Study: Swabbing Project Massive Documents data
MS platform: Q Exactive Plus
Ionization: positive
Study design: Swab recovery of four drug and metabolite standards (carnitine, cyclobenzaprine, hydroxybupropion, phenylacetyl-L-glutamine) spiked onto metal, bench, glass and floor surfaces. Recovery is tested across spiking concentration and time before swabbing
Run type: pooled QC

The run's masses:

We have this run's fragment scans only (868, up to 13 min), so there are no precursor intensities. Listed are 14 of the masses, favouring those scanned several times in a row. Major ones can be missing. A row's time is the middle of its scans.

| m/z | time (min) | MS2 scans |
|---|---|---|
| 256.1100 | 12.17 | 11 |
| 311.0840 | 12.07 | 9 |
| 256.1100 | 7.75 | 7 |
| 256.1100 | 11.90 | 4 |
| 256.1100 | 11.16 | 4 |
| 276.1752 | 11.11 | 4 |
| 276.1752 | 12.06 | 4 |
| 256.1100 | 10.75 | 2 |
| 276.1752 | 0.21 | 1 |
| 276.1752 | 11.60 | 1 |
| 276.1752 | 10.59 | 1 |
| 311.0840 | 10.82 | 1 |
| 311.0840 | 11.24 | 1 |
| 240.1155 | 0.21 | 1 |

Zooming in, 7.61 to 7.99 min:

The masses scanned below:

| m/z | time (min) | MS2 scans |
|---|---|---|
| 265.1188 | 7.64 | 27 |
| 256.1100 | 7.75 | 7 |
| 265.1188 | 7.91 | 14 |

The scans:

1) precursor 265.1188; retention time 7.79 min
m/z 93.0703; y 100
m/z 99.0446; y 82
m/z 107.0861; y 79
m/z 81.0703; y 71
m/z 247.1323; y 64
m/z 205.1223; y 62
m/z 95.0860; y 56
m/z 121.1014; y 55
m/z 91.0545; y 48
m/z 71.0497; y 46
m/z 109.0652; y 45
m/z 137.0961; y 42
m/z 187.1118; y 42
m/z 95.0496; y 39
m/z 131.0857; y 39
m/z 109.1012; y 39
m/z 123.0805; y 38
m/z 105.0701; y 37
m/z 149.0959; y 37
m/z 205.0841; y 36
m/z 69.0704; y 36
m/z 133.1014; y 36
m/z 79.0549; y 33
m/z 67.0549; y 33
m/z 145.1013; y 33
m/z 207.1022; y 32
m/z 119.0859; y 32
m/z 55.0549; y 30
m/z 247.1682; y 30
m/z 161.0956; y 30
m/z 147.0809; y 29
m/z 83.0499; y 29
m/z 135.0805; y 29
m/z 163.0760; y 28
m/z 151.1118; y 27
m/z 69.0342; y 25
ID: Likely Phenylacetylglutamine, NC(=O)CCC(NC(=O)Cc1ccccc1)C(=O)O (C13H16N2O4, [M+H]+). Estimated probability 0.73. Likely class: Carboxylic acids and derivatives. This scan alone may not settle the call.
Chance of each structure for C13H16N2O4 [M+H]+: Phenylacetylglutamine, NC(=O)CCC(NC(=O)Cc1ccccc1)C(=O)O, p=0.73; (2-phenylacetyl) (2S)-2,5-diamino-5-oxopentanoate, NC(=O)CCC(N)C(=O)OC(=O)Cc1ccccc1, p=0.03; none of these, p=0.24
Fragment ions: 55.0549: C4H7+; 67.0549: C5H7+; 69.0342: C4H5O+; 69.0704: C5H9+; 71.0497: C4H7O+; 79.0549: C6H7+ from *c1ccccc1; 81.0703: C6H9+; 83.0499: C5H7O+; 91.0545: C7H7+ benzyl/tropylium; 93.0703: C7H9+ from *Cc1ccccc1; 95.0496: C6H7O+; 95.0860: C7H11+; 99.0446: C5H7O2+; 105.0701: C8H9+; 107.0861: C8H11+; 109.0652: C7H9O+; 109.1012: C8H13+; 119.0859: C9H11+; 121.1014: C9H13+; 123.0805: C8H11O+; 131.0857: C10H11+; 133.1014: C10H13+; 135.0805: C9H11O+; 137.0961: C9H13O+; 145.1013: C11H13+; 147.0809: C10H11O+; 149.0959: C10H13O+; 151.1118: C10H15O+; 161.0956: C11H13O+; 163.0760: C10H11O2+; 207.1022: C12H15O3+ loss of CH2N2O

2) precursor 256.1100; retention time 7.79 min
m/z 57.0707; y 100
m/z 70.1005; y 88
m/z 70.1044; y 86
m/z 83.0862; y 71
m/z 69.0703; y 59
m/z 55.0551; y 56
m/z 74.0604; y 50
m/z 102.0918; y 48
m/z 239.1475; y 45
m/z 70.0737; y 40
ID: C13H19ClNO2+; most likely C13H18ClNO2 as [M+H]+. No structure assigned. This scan alone may not settle the call. Estimated probability 0.76.
Fragment ions: 55.0551: C4H7+; 57.0707: C4H9+; 69.0703: C5H9+; 74.0604: C3H8NO+; 83.0862: C6H11+; 102.0918: C5H12NO+

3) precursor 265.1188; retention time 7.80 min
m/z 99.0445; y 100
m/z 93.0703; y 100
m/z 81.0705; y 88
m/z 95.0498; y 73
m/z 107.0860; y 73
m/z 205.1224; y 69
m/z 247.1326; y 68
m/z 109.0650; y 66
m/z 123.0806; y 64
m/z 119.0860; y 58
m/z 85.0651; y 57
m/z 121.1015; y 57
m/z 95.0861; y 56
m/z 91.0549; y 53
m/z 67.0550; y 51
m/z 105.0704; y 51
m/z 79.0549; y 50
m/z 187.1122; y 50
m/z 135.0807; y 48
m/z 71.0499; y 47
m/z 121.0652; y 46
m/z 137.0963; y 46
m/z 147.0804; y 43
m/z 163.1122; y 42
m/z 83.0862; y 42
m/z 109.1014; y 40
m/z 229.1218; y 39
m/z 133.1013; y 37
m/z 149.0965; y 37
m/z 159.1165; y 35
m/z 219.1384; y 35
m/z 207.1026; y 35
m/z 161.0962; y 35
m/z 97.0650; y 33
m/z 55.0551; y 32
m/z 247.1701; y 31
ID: Likely Phenylacetylglutamine, NC(=O)CCC(NC(=O)Cc1ccccc1)C(=O)O (C13H16N2O4, [M+H]+). Estimated probability 0.73. Likely class: Carboxylic acids and derivatives. This scan alone may not settle the call.
Chance of each structure for C13H16N2O4 [M+H]+: Phenylacetylglutamine, NC(=O)CCC(NC(=O)Cc1ccccc1)C(=O)O, p=0.73; (2-phenylacetyl) (2S)-2,5-diamino-5-oxopentanoate, NC(=O)CCC(N)C(=O)OC(=O)Cc1ccccc1, p=0.03; none of these, p=0.24
Fragment ions: 55.0551: C4H7+; 67.0550: C5H7+; 71.0499: C4H7O+; 79.0549: C6H7+ from *c1ccccc1; 81.0705: C6H9+; 83.0862: C6H11+; 85.0651: C5H9O+; 91.0549: C7H7+ benzyl/tropylium; 93.0703: C7H9+ from *Cc1ccccc1; 95.0498: C6H7O+; 95.0861: C7H11+; 97.0650: C6H9O+; 99.0445: C5H7O2+; 105.0704: C8H9+; 107.0860: C8H11+; 109.0650: C7H9O+; 109.1014: C8H13+; 119.0860: C9H11+; 121.0652: C8H9O+ from *C(=O)Cc1ccccc1; 121.1015: C9H13+; 123.0806: C8H11O+; 133.1013: C10H13+; 135.0807: C9H11O+; 137.0963: C9H13O+; 147.0804: C10H11O+; 149.0965: C10H13O+; 159.1165: C12H15+; 161.0962: C11H13O+; 163.1122: C11H15O+; 207.1026: C12H15O3+ loss of CH2N2O

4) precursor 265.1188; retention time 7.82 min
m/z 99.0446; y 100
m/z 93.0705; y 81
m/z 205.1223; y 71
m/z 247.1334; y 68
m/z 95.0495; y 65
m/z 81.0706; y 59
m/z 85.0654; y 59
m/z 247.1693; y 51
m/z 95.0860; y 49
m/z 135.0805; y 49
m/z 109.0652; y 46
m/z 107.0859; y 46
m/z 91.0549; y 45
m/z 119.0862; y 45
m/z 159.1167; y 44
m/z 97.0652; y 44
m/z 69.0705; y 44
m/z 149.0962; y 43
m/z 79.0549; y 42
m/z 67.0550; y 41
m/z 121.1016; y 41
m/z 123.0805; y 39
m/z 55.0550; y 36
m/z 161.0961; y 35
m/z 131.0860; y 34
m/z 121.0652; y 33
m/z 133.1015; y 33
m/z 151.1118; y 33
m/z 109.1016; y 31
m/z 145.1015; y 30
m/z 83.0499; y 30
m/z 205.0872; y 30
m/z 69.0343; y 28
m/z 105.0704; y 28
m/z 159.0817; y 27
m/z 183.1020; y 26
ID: Likely Phenylacetylglutamine, NC(=O)CCC(NC(=O)Cc1ccccc1)C(=O)O (C13H16N2O4, [M+H]+). Estimated probability 0.75. Likely class: Carboxylic acids and derivatives. This scan alone may not settle the call.
Chance of each structure for C13H16N2O4 [M+H]+: Phenylacetylglutamine, NC(=O)CCC(NC(=O)Cc1ccccc1)C(=O)O, p=0.75; none of these, p=0.25
Fragment ions: 55.0550: C4H7+; 67.0550: C5H7+; 69.0343: C4H5O+; 69.0705: C5H9+; 79.0549: C6H7+ from *c1ccccc1; 81.0706: C6H9+; 83.0499: C5H7O+; 85.0654: C5H9O+; 91.0549: C7H7+ benzyl/tropylium; 93.0705: C7H9+ from *Cc1ccccc1; 95.0495: C6H7O+; 95.0860: C7H11+; 97.0652: C6H9O+; 99.0446: C5H7O2+; 105.0704: C8H9+; 107.0859: C8H11+; 109.0652: C7H9O+; 109.1016: C8H13+; 119.0862: C9H11+; 121.0652: C8H9O+ from *C(=O)Cc1ccccc1; 121.1016: C9H13+; 123.0805: C8H11O+; 131.0860: C10H11+; 133.1015: C10H13+; 135.0805: C9H11O+; 145.1015: C11H13+; 149.0962: C10H13O+; 151.1118: C10H15O+; 159.0817: C11H11O+; 159.1167: C12H15+; 161.0961: C11H13O+; 183.1020: C10H15O3+ loss of C3H2N2O; 205.0872: C12H13O3+ loss of CH4N2O

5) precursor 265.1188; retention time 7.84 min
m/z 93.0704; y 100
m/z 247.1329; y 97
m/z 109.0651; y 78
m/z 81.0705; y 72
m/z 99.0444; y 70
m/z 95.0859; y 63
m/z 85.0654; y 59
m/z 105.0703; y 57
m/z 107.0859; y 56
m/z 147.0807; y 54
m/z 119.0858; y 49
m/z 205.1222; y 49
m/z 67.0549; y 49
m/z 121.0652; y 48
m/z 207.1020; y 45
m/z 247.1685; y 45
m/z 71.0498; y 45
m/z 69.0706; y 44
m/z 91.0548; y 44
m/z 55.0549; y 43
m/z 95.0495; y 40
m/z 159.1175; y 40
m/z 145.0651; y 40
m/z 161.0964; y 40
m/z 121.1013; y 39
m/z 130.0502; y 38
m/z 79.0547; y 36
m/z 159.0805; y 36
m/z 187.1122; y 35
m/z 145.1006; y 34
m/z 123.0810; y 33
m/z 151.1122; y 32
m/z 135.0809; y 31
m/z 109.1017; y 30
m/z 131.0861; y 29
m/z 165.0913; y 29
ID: Likely Phenylacetylglutamine, NC(=O)CCC(NC(=O)Cc1ccccc1)C(=O)O (C13H16N2O4, [M+H]+). Estimated probability 0.75. Likely class: Carboxylic acids and derivatives. This scan alone may not settle the call.
Chance of each structure for C13H16N2O4 [M+H]+: Phenylacetylglutamine, NC(=O)CCC(NC(=O)Cc1ccccc1)C(=O)O, p=0.75; none of these, p=0.25
Fragment ions: 55.0549: C4H7+; 67.0549: C5H7+; 69.0706: C5H9+; 71.0498: C4H7O+; 79.0547: C6H7+ from *c1ccccc1; 81.0705: C6H9+; 85.0654: C5H9O+; 91.0548: C7H7+ benzyl/tropylium; 93.0704: C7H9+ from *Cc1ccccc1; 95.0495: C6H7O+; 95.0859: C7H11+; 99.0444: C5H7O2+; 105.0703: C8H9+; 107.0859: C8H11+; 109.0651: C7H9O+; 109.1017: C8H13+; 119.0858: C9H11+; 121.0652: C8H9O+ from *C(=O)Cc1ccccc1; 121.1013: C9H13+; 123.0810: C8H11O+; 130.0502: C5H8NO3+ from *C(CCC(N)=O)C(=O)O; 131.0861: C10H11+; 135.0809: C9H11O+; 145.0651: C10H9O+; 145.1006: C11H13+; 147.0807: C10H11O+; 151.1122: C10H15O+; 159.0805: C11H11O+; 159.1175: C12H15+; 161.0964: C11H13O+; 165.0913: C10H13O2+; 207.1020: C12H15O3+ loss of CH2N2O

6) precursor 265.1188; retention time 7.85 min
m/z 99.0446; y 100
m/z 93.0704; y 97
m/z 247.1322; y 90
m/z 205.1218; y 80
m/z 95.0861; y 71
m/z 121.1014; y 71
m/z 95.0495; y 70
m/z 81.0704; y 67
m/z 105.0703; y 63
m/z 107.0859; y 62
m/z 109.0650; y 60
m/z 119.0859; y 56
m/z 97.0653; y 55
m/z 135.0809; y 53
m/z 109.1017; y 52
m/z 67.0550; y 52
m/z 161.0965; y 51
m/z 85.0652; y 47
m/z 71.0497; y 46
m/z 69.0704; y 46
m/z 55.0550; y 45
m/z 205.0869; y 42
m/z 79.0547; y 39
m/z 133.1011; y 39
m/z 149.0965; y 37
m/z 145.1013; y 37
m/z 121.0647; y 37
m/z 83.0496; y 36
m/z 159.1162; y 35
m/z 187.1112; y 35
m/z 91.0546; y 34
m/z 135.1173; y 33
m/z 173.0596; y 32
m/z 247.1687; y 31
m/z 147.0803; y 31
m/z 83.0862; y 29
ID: Likely Phenylacetylglutamine, NC(=O)CCC(NC(=O)Cc1ccccc1)C(=O)O (C13H16N2O4, [M+H]+). Estimated probability 0.73. Likely class: Carboxylic acids and derivatives. This scan alone may not settle the call.
Chance of each structure for C13H16N2O4 [M+H]+: Phenylacetylglutamine, NC(=O)CCC(NC(=O)Cc1ccccc1)C(=O)O, p=0.73; (2-phenylacetyl) (2S)-2,5-diamino-5-oxopentanoate, NC(=O)CCC(N)C(=O)OC(=O)Cc1ccccc1, p=0.03; none of these, p=0.24
Fragment ions: 55.0550: C4H7+; 67.0550: C5H7+; 69.0704: C5H9+; 71.0497: C4H7O+; 79.0547: C6H7+ from *c1ccccc1; 81.0704: C6H9+; 83.0496: C5H7O+; 83.0862: C6H11+; 85.0652: C5H9O+; 91.0546: C7H7+ benzyl/tropylium; 93.0704: C7H9+ from *Cc1ccccc1; 95.0495: C6H7O+; 95.0861: C7H11+; 97.0653: C6H9O+; 99.0446: C5H7O2+; 105.0703: C8H9+; 107.0859: C8H11+; 109.0650: C7H9O+; 109.1017: C8H13+; 119.0859: C9H11+; 121.0647: C8H9O+ from *C(=O)Cc1ccccc1; 121.1014: C9H13+; 133.1011: C10H13+; 135.0809: C9H11O+; 135.1173: C10H15+; 145.1013: C11H13+; 147.0803: C10H11O+; 149.0965: C10H13O+; 159.1162: C12H15+; 161.0965: C11H13O+; 173.0596: C11H9O2+ loss of C2H8N2O2; 205.0869: C12H13O3+ loss of CH4N2O

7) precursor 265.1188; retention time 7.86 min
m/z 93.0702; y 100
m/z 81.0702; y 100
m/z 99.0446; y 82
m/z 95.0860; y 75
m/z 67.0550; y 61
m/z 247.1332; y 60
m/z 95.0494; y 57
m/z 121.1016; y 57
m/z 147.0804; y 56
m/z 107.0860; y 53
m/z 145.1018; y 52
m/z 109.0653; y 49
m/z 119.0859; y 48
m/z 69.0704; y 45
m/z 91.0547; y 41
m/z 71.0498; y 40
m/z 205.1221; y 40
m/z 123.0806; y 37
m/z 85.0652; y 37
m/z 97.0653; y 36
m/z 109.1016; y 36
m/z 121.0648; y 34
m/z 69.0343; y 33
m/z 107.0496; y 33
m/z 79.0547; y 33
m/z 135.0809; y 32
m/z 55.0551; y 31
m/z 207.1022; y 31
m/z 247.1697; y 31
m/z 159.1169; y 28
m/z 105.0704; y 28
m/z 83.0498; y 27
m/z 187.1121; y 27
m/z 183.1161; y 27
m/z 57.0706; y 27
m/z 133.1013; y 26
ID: Likely Phenylacetylglutamine, NC(=O)CCC(NC(=O)Cc1ccccc1)C(=O)O (C13H16N2O4, [M+H]+). Estimated probability 0.73. Likely class: Carboxylic acids and derivatives. This scan alone may not settle the call.
Chance of each structure for C13H16N2O4 [M+H]+: Phenylacetylglutamine, NC(=O)CCC(NC(=O)Cc1ccccc1)C(=O)O, p=0.73; none of these, p=0.27
Fragment ions: 55.0551: C4H7+; 57.0706: C4H9+; 67.0550: C5H7+; 69.0343: C4H5O+; 69.0704: C5H9+; 71.0498: C4H7O+; 79.0547: C6H7+ from *c1ccccc1; 81.0702: C6H9+; 83.0498: C5H7O+; 85.0652: C5H9O+; 91.0547: C7H7+ benzyl/tropylium; 93.0702: C7H9+ from *Cc1ccccc1; 95.0494: C6H7O+; 95.0860: C7H11+; 97.0653: C6H9O+; 99.0446: C5H7O2+; 105.0704: C8H9+; 107.0496: C7H7O+; 107.0860: C8H11+; 109.0653: C7H9O+; 109.1016: C8H13+; 119.0859: C9H11+; 121.0648: C8H9O+ from *C(=O)Cc1ccccc1; 121.1016: C9H13+; 123.0806: C8H11O+; 133.1013: C10H13+; 135.0809: C9H11O+; 145.1018: C11H13+; 147.0804: C10H11O+; 159.1169: C12H15+; 207.1022: C12H15O3+ loss of CH2N2O

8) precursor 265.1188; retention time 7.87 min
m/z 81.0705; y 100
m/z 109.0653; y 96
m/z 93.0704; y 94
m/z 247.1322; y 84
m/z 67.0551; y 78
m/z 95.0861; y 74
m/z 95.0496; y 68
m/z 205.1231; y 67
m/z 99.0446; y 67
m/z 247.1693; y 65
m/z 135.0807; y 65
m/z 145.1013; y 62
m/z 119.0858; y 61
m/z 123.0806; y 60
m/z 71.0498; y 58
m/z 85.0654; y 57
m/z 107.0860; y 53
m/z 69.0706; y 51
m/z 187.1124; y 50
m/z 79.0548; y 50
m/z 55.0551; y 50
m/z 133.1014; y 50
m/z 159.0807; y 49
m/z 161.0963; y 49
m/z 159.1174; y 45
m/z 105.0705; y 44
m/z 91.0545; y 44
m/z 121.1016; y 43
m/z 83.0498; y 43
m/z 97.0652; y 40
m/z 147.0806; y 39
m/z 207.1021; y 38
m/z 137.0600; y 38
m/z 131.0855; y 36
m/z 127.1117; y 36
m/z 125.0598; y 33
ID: Likely Phenylacetylglutamine, NC(=O)CCC(NC(=O)Cc1ccccc1)C(=O)O (C13H16N2O4, [M+H]+). Estimated probability 0.75. Likely class: Carboxylic acids and derivatives. This scan alone may not settle the call.
Chance of each structure for C13H16N2O4 [M+H]+: Phenylacetylglutamine, NC(=O)CCC(NC(=O)Cc1ccccc1)C(=O)O, p=0.75; none of these, p=0.25
Fragment ions: 55.0551: C4H7+; 67.0551: C5H7+; 69.0706: C5H9+; 71.0498: C4H7O+; 79.0548: C6H7+ from *c1ccccc1; 81.0705: C6H9+; 83.0498: C5H7O+; 85.0654: C5H9O+; 91.0545: C7H7+ benzyl/tropylium; 93.0704: C7H9+ from *Cc1ccccc1; 95.0496: C6H7O+; 95.0861: C7H11+; 97.0652: C6H9O+; 99.0446: C5H7O2+; 105.0705: C8H9+; 107.0860: C8H11+; 109.0653: C7H9O+; 119.0858: C9H11+; 121.1016: C9H13+; 123.0806: C8H11O+; 125.0598: C7H9O2+; 131.0855: C10H11+; 133.1014: C10H13+; 135.0807: C9H11O+; 137.0600: C8H9O2+; 145.1013: C11H13+; 147.0806: C10H11O+; 159.0807: C11H11O+; 159.1174: C12H15+; 161.0963: C11H13O+; 207.1021: C12H15O3+ loss of CH2N2O

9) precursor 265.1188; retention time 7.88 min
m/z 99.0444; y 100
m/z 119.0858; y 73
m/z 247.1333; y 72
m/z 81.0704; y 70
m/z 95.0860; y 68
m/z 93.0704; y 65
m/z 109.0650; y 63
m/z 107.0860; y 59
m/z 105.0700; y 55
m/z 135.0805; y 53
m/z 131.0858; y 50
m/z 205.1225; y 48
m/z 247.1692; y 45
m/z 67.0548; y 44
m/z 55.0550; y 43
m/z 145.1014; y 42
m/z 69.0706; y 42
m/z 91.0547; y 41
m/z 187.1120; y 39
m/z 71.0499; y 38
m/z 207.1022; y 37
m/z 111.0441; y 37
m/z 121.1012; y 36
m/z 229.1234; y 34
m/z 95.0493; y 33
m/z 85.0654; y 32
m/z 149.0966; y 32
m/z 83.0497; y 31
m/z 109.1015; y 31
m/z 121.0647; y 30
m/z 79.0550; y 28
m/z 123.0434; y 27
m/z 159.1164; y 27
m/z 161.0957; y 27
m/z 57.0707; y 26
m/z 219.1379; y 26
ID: Likely Phenylacetylglutamine, NC(=O)CCC(NC(=O)Cc1ccccc1)C(=O)O (C13H16N2O4, [M+H]+). Estimated probability 0.75. Likely class: Carboxylic acids and derivatives. This scan alone may not settle the call.
Chance of each structure for C13H16N2O4 [M+H]+: Phenylacetylglutamine, NC(=O)CCC(NC(=O)Cc1ccccc1)C(=O)O, p=0.75; none of these, p=0.25
Fragment ions: 55.0550: C4H7+; 57.0707: C4H9+; 67.0548: C5H7+; 69.0706: C5H9+; 71.0499: C4H7O+; 79.0550: C6H7+ from *c1ccccc1; 81.0704: C6H9+; 83.0497: C5H7O+; 85.0654: C5H9O+; 91.0547: C7H7+ benzyl/tropylium; 93.0704: C7H9+ from *Cc1ccccc1; 95.0493: C6H7O+; 95.0860: C7H11+; 99.0444: C5H7O2+; 105.0700: C8H9+; 107.0860: C8H11+; 109.0650: C7H9O+; 109.1015: C8H13+; 111.0441: C6H7O2+; 119.0858: C9H11+; 121.0647: C8H9O+ from *C(=O)Cc1ccccc1; 121.1012: C9H13+; 123.0434: C7H7O2+; 131.0858: C10H11+; 135.0805: C9H11O+; 145.1014: C11H13+; 149.0966: C10H13O+; 159.1164: C12H15+; 161.0957: C11H13O+; 207.1022: C12H15O3+ loss of CH2N2O

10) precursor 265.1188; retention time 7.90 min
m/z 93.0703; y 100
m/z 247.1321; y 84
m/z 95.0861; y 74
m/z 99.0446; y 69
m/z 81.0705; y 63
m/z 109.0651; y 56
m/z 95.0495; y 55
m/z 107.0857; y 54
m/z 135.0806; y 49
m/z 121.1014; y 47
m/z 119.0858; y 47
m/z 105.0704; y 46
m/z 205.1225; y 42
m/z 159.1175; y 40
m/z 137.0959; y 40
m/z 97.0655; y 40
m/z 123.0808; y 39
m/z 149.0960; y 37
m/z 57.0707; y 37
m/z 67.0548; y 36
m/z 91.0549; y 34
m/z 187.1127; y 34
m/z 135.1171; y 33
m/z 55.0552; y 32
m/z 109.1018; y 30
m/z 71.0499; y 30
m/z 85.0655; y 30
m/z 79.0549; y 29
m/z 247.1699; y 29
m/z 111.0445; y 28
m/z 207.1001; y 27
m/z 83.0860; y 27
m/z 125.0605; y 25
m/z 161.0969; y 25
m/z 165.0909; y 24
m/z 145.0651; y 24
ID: Likely Phenylacetylglutamine, NC(=O)CCC(NC(=O)Cc1ccccc1)C(=O)O (C13H16N2O4, [M+H]+). Estimated probability 0.75. Likely class: Carboxylic acids and derivatives. This scan alone may not settle the call.
Chance of each structure for C13H16N2O4 [M+H]+: Phenylacetylglutamine, NC(=O)CCC(NC(=O)Cc1ccccc1)C(=O)O, p=0.75; none of these, p=0.25
Fragment ions: 55.0552: C4H7+; 57.0707: C4H9+; 67.0548: C5H7+; 71.0499: C4H7O+; 79.0549: C6H7+ from *c1ccccc1; 81.0705: C6H9+; 83.0860: C6H11+; 85.0655: C5H9O+; 91.0549: C7H7+ benzyl/tropylium; 93.0703: C7H9+ from *Cc1ccccc1; 95.0495: C6H7O+; 95.0861: C7H11+; 97.0655: C6H9O+; 99.0446: C5H7O2+; 105.0704: C8H9+; 107.0857: C8H11+; 109.0651: C7H9O+; 109.1018: C8H13+; 111.0445: C6H7O2+; 119.0858: C9H11+; 121.1014: C9H13+; 123.0808: C8H11O+; 125.0605: C7H9O2+; 135.0806: C9H11O+; 135.1171: C10H15+; 137.0959: C9H13O+; 145.0651: C10H9O+; 149.0960: C10H13O+; 159.1175: C12H15+; 161.0969: C11H13O+; 165.0909: C10H13O2+

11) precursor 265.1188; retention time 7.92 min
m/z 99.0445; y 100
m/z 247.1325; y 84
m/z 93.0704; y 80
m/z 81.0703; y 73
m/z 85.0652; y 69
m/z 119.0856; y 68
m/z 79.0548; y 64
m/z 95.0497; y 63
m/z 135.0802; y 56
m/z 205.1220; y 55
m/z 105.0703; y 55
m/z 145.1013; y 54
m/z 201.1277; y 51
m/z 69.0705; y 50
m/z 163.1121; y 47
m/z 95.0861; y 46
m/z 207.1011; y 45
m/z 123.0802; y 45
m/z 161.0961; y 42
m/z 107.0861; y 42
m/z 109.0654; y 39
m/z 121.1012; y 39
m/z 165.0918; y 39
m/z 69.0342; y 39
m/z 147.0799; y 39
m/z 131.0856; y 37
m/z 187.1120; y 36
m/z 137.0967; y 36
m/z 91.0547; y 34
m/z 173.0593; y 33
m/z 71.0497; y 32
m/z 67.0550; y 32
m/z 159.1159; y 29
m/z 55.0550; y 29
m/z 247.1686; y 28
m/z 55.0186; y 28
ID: Likely Phenylacetylglutamine, NC(=O)CCC(NC(=O)Cc1ccccc1)C(=O)O (C13H16N2O4, [M+H]+). Estimated probability 0.75. Likely class: Carboxylic acids and derivatives. This scan alone may not settle the call.
Chance of each structure for C13H16N2O4 [M+H]+: Phenylacetylglutamine, NC(=O)CCC(NC(=O)Cc1ccccc1)C(=O)O, p=0.75; none of these, p=0.25
Fragment ions: 55.0186: C3H3O+; 55.0550: C4H7+; 67.0550: C5H7+; 69.0342: C4H5O+; 69.0705: C5H9+; 71.0497: C4H7O+; 79.0548: C6H7+ from *c1ccccc1; 81.0703: C6H9+; 85.0652: C5H9O+; 91.0547: C7H7+ benzyl/tropylium; 93.0704: C7H9+ from *Cc1ccccc1; 95.0497: C6H7O+; 95.0861: C7H11+; 99.0445: C5H7O2+; 105.0703: C8H9+; 107.0861: C8H11+; 109.0654: C7H9O+; 119.0856: C9H11+; 121.1012: C9H13+; 123.0802: C8H11O+; 131.0856: C10H11+; 135.0802: C9H11O+; 137.0967: C9H13O+; 145.1013: C11H13+; 147.0799: C10H11O+; 159.1159: C12H15+; 161.0961: C11H13O+; 163.1121: C11H15O+; 165.0918: C10H13O2+; 173.0593: C11H9O2+ loss of C2H8N2O2; 207.1011: C12H15O3+ loss of CH2N2O

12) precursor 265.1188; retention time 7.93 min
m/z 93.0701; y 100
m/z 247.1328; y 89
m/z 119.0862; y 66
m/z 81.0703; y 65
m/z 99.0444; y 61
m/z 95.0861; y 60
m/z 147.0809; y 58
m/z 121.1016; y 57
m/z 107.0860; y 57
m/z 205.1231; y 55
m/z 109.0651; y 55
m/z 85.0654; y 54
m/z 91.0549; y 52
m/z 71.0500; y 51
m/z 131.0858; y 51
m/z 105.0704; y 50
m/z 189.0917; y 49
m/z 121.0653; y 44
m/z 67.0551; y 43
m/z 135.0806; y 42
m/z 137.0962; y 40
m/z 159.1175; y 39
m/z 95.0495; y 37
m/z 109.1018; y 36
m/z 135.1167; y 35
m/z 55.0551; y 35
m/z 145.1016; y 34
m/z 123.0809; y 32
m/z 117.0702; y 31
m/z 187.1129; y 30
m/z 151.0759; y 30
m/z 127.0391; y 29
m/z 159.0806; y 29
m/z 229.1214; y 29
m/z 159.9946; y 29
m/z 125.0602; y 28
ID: Likely Phenylacetylglutamine, NC(=O)CCC(NC(=O)Cc1ccccc1)C(=O)O (C13H16N2O4, [M+H]+). Estimated probability 0.73. Likely class: Carboxylic acids and derivatives. This scan alone may not settle the call.
Chance of each structure for C13H16N2O4 [M+H]+: Phenylacetylglutamine, NC(=O)CCC(NC(=O)Cc1ccccc1)C(=O)O, p=0.73; none of these, p=0.27
Fragment ions: 55.0551: C4H7+; 67.0551: C5H7+; 71.0500: C4H7O+; 81.0703: C6H9+; 85.0654: C5H9O+; 91.0549: C7H7+ benzyl/tropylium; 93.0701: C7H9+ from *Cc1ccccc1; 95.0495: C6H7O+; 95.0861: C7H11+; 99.0444: C5H7O2+; 105.0704: C8H9+; 107.0860: C8H11+; 109.0651: C7H9O+; 109.1018: C8H13+; 117.0702: C9H9+; 119.0862: C9H11+; 121.0653: C8H9O+ from *C(=O)Cc1ccccc1; 121.1016: C9H13+; 123.0809: C8H11O+; 125.0602: C7H9O2+; 127.0391: C6H7O3+; 131.0858: C10H11+; 135.0806: C9H11O+; 135.1167: C10H15+; 137.0962: C9H13O+; 145.1016: C11H13+; 147.0809: C10H11O+; 151.0759: C9H11O2+; 159.0806: C11H11O+; 159.1175: C12H15+; 189.0917: C12H13O2+ loss of CH4N2O2

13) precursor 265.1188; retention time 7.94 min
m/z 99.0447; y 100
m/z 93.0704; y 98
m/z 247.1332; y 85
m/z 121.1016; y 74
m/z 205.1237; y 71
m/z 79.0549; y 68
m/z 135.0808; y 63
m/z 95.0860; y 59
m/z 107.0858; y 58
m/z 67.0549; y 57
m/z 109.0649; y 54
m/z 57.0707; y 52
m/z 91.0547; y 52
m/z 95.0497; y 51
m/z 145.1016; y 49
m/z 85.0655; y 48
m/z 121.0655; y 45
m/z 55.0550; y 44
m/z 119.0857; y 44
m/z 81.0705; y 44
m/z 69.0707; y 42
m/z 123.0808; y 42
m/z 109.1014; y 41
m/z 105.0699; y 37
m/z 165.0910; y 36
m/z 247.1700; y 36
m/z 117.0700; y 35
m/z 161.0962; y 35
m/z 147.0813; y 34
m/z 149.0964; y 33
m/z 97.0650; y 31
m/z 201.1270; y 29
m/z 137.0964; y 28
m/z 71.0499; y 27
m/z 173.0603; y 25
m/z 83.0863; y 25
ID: Likely Phenylacetylglutamine, NC(=O)CCC(NC(=O)Cc1ccccc1)C(=O)O (C13H16N2O4, [M+H]+). Estimated probability 0.73. Likely class: Carboxylic acids and derivatives. This scan alone may not settle the call.
Chance of each structure for C13H16N2O4 [M+H]+: Phenylacetylglutamine, NC(=O)CCC(NC(=O)Cc1ccccc1)C(=O)O, p=0.73; none of these, p=0.27
Fragment ions: 55.0550: C4H7+; 57.0707: C4H9+; 67.0549: C5H7+; 69.0707: C5H9+; 71.0499: C4H7O+; 79.0549: C6H7+ from *c1ccccc1; 81.0705: C6H9+; 83.0863: C6H11+; 85.0655: C5H9O+; 91.0547: C7H7+ benzyl/tropylium; 93.0704: C7H9+ from *Cc1ccccc1; 95.0497: C6H7O+; 95.0860: C7H11+; 97.0650: C6H9O+; 99.0447: C5H7O2+; 105.0699: C8H9+; 107.0858: C8H11+; 109.0649: C7H9O+; 109.1014: C8H13+; 117.0700: C9H9+; 119.0857: C9H11+; 121.0655: C8H9O+ from *C(=O)Cc1ccccc1; 121.1016: C9H13+; 123.0808: C8H11O+; 135.0808: C9H11O+; 137.0964: C9H13O+; 145.1016: C11H13+; 147.0813: C10H11O+; 149.0964: C10H13O+; 161.0962: C11H13O+; 165.0910: C10H13O2+; 173.0603: C11H9O2+ loss of C2H8N2O2

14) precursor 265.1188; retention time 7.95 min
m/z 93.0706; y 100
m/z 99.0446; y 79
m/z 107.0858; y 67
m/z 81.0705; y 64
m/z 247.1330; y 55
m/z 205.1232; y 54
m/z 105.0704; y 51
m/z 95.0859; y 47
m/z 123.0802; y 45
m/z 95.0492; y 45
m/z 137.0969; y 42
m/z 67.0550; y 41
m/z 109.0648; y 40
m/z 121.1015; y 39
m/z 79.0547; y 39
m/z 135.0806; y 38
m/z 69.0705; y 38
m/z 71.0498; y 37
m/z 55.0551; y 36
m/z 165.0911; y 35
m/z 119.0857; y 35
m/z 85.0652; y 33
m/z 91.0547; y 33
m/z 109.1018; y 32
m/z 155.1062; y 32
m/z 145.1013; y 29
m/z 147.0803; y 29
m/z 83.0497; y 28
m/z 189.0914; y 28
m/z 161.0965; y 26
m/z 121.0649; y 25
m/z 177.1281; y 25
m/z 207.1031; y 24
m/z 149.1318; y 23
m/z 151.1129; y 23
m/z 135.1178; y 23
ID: Likely Phenylacetylglutamine, NC(=O)CCC(NC(=O)Cc1ccccc1)C(=O)O (C13H16N2O4, [M+H]+). Estimated probability 0.73. Likely class: Carboxylic acids and derivatives. This scan alone may not settle the call.
Chance of each structure for C13H16N2O4 [M+H]+: Phenylacetylglutamine, NC(=O)CCC(NC(=O)Cc1ccccc1)C(=O)O, p=0.73; none of these, p=0.27
Fragment ions: 55.0551: C4H7+; 67.0550: C5H7+; 69.0705: C5H9+; 71.0498: C4H7O+; 79.0547: C6H7+ from *c1ccccc1; 81.0705: C6H9+; 83.0497: C5H7O+; 85.0652: C5H9O+; 91.0547: C7H7+ benzyl/tropylium; 93.0706: C7H9+ from *Cc1ccccc1; 95.0492: C6H7O+; 95.0859: C7H11+; 99.0446: C5H7O2+; 105.0704: C8H9+; 107.0858: C8H11+; 109.0648: C7H9O+; 109.1018: C8H13+; 119.0857: C9H11+; 121.0649: C8H9O+ from *C(=O)Cc1ccccc1; 121.1015: C9H13+; 123.0802: C8H11O+; 135.0806: C9H11O+; 135.1178: C10H15+; 137.0969: C9H13O+; 145.1013: C11H13+; 147.0803: C10H11O+; 149.1318: C11H17+; 151.1129: C10H15O+; 155.1062: C9H15O2+; 161.0965: C11H13O+; 165.0911: C10H13O2+; 177.1281: C12H17O+ loss of CN2O3; 189.0914: C12H13O2+ loss of CH4N2O2; 207.1031: C12H15O3+ loss of CH2N2O

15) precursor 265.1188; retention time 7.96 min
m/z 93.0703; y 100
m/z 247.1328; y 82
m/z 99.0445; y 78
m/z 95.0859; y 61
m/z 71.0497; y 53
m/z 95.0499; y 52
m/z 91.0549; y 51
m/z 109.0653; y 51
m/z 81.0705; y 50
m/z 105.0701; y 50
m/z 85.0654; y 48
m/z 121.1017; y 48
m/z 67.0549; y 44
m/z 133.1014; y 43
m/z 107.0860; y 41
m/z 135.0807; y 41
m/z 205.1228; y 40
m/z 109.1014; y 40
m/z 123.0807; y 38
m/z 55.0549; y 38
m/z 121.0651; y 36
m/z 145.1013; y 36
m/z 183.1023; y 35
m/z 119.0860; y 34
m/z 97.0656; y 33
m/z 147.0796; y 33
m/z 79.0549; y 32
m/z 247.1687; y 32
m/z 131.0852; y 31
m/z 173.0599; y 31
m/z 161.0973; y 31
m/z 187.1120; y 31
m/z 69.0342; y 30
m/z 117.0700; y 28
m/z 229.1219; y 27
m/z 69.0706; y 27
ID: Likely Phenylacetylglutamine, NC(=O)CCC(NC(=O)Cc1ccccc1)C(=O)O (C13H16N2O4, [M+H]+). This scan alone may not settle the call. Estimated probability 0.75.
Chance of each structure for C13H16N2O4 [M+H]+: Phenylacetylglutamine, NC(=O)CCC(NC(=O)Cc1ccccc1)C(=O)O, p=0.75; none of these, p=0.25
Fragment ions: 55.0549: C4H7+; 67.0549: C5H7+; 69.0342: C4H5O+; 69.0706: C5H9+; 71.0497: C4H7O+; 79.0549: C6H7+ from *c1ccccc1; 81.0705: C6H9+; 85.0654: C5H9O+; 91.0549: C7H7+ benzyl/tropylium; 93.0703: C7H9+ from *Cc1ccccc1; 95.0499: C6H7O+; 95.0859: C7H11+; 97.0656: C6H9O+; 99.0445: C5H7O2+; 105.0701: C8H9+; 107.0860: C8H11+; 109.0653: C7H9O+; 109.1014: C8H13+; 117.0700: C9H9+; 119.0860: C9H11+; 121.0651: C8H9O+ from *C(=O)Cc1ccccc1; 121.1017: C9H13+; 123.0807: C8H11O+; 131.0852: C10H11+; 133.1014: C10H13+; 135.0807: C9H11O+; 145.1013: C11H13+; 147.0796: C10H11O+; 161.0973: C11H13O+; 173.0599: C11H9O2+ loss of C2H8N2O2; 183.1023: C10H15O3+ loss of C3H2N2O

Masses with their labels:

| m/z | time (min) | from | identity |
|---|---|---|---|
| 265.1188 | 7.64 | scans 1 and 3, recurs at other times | likely Phenylacetylglutamine, C13H16N2O4 [M+H]+ (perhaps background, or a peak's tail) |
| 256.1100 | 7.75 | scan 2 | probably C13H18ClNO2 [M+H]+ |
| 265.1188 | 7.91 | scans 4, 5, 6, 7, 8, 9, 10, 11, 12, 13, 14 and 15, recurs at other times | likely Phenylacetylglutamine, C13H16N2O4 [M+H]+ (perhaps background, or a peak's tail) |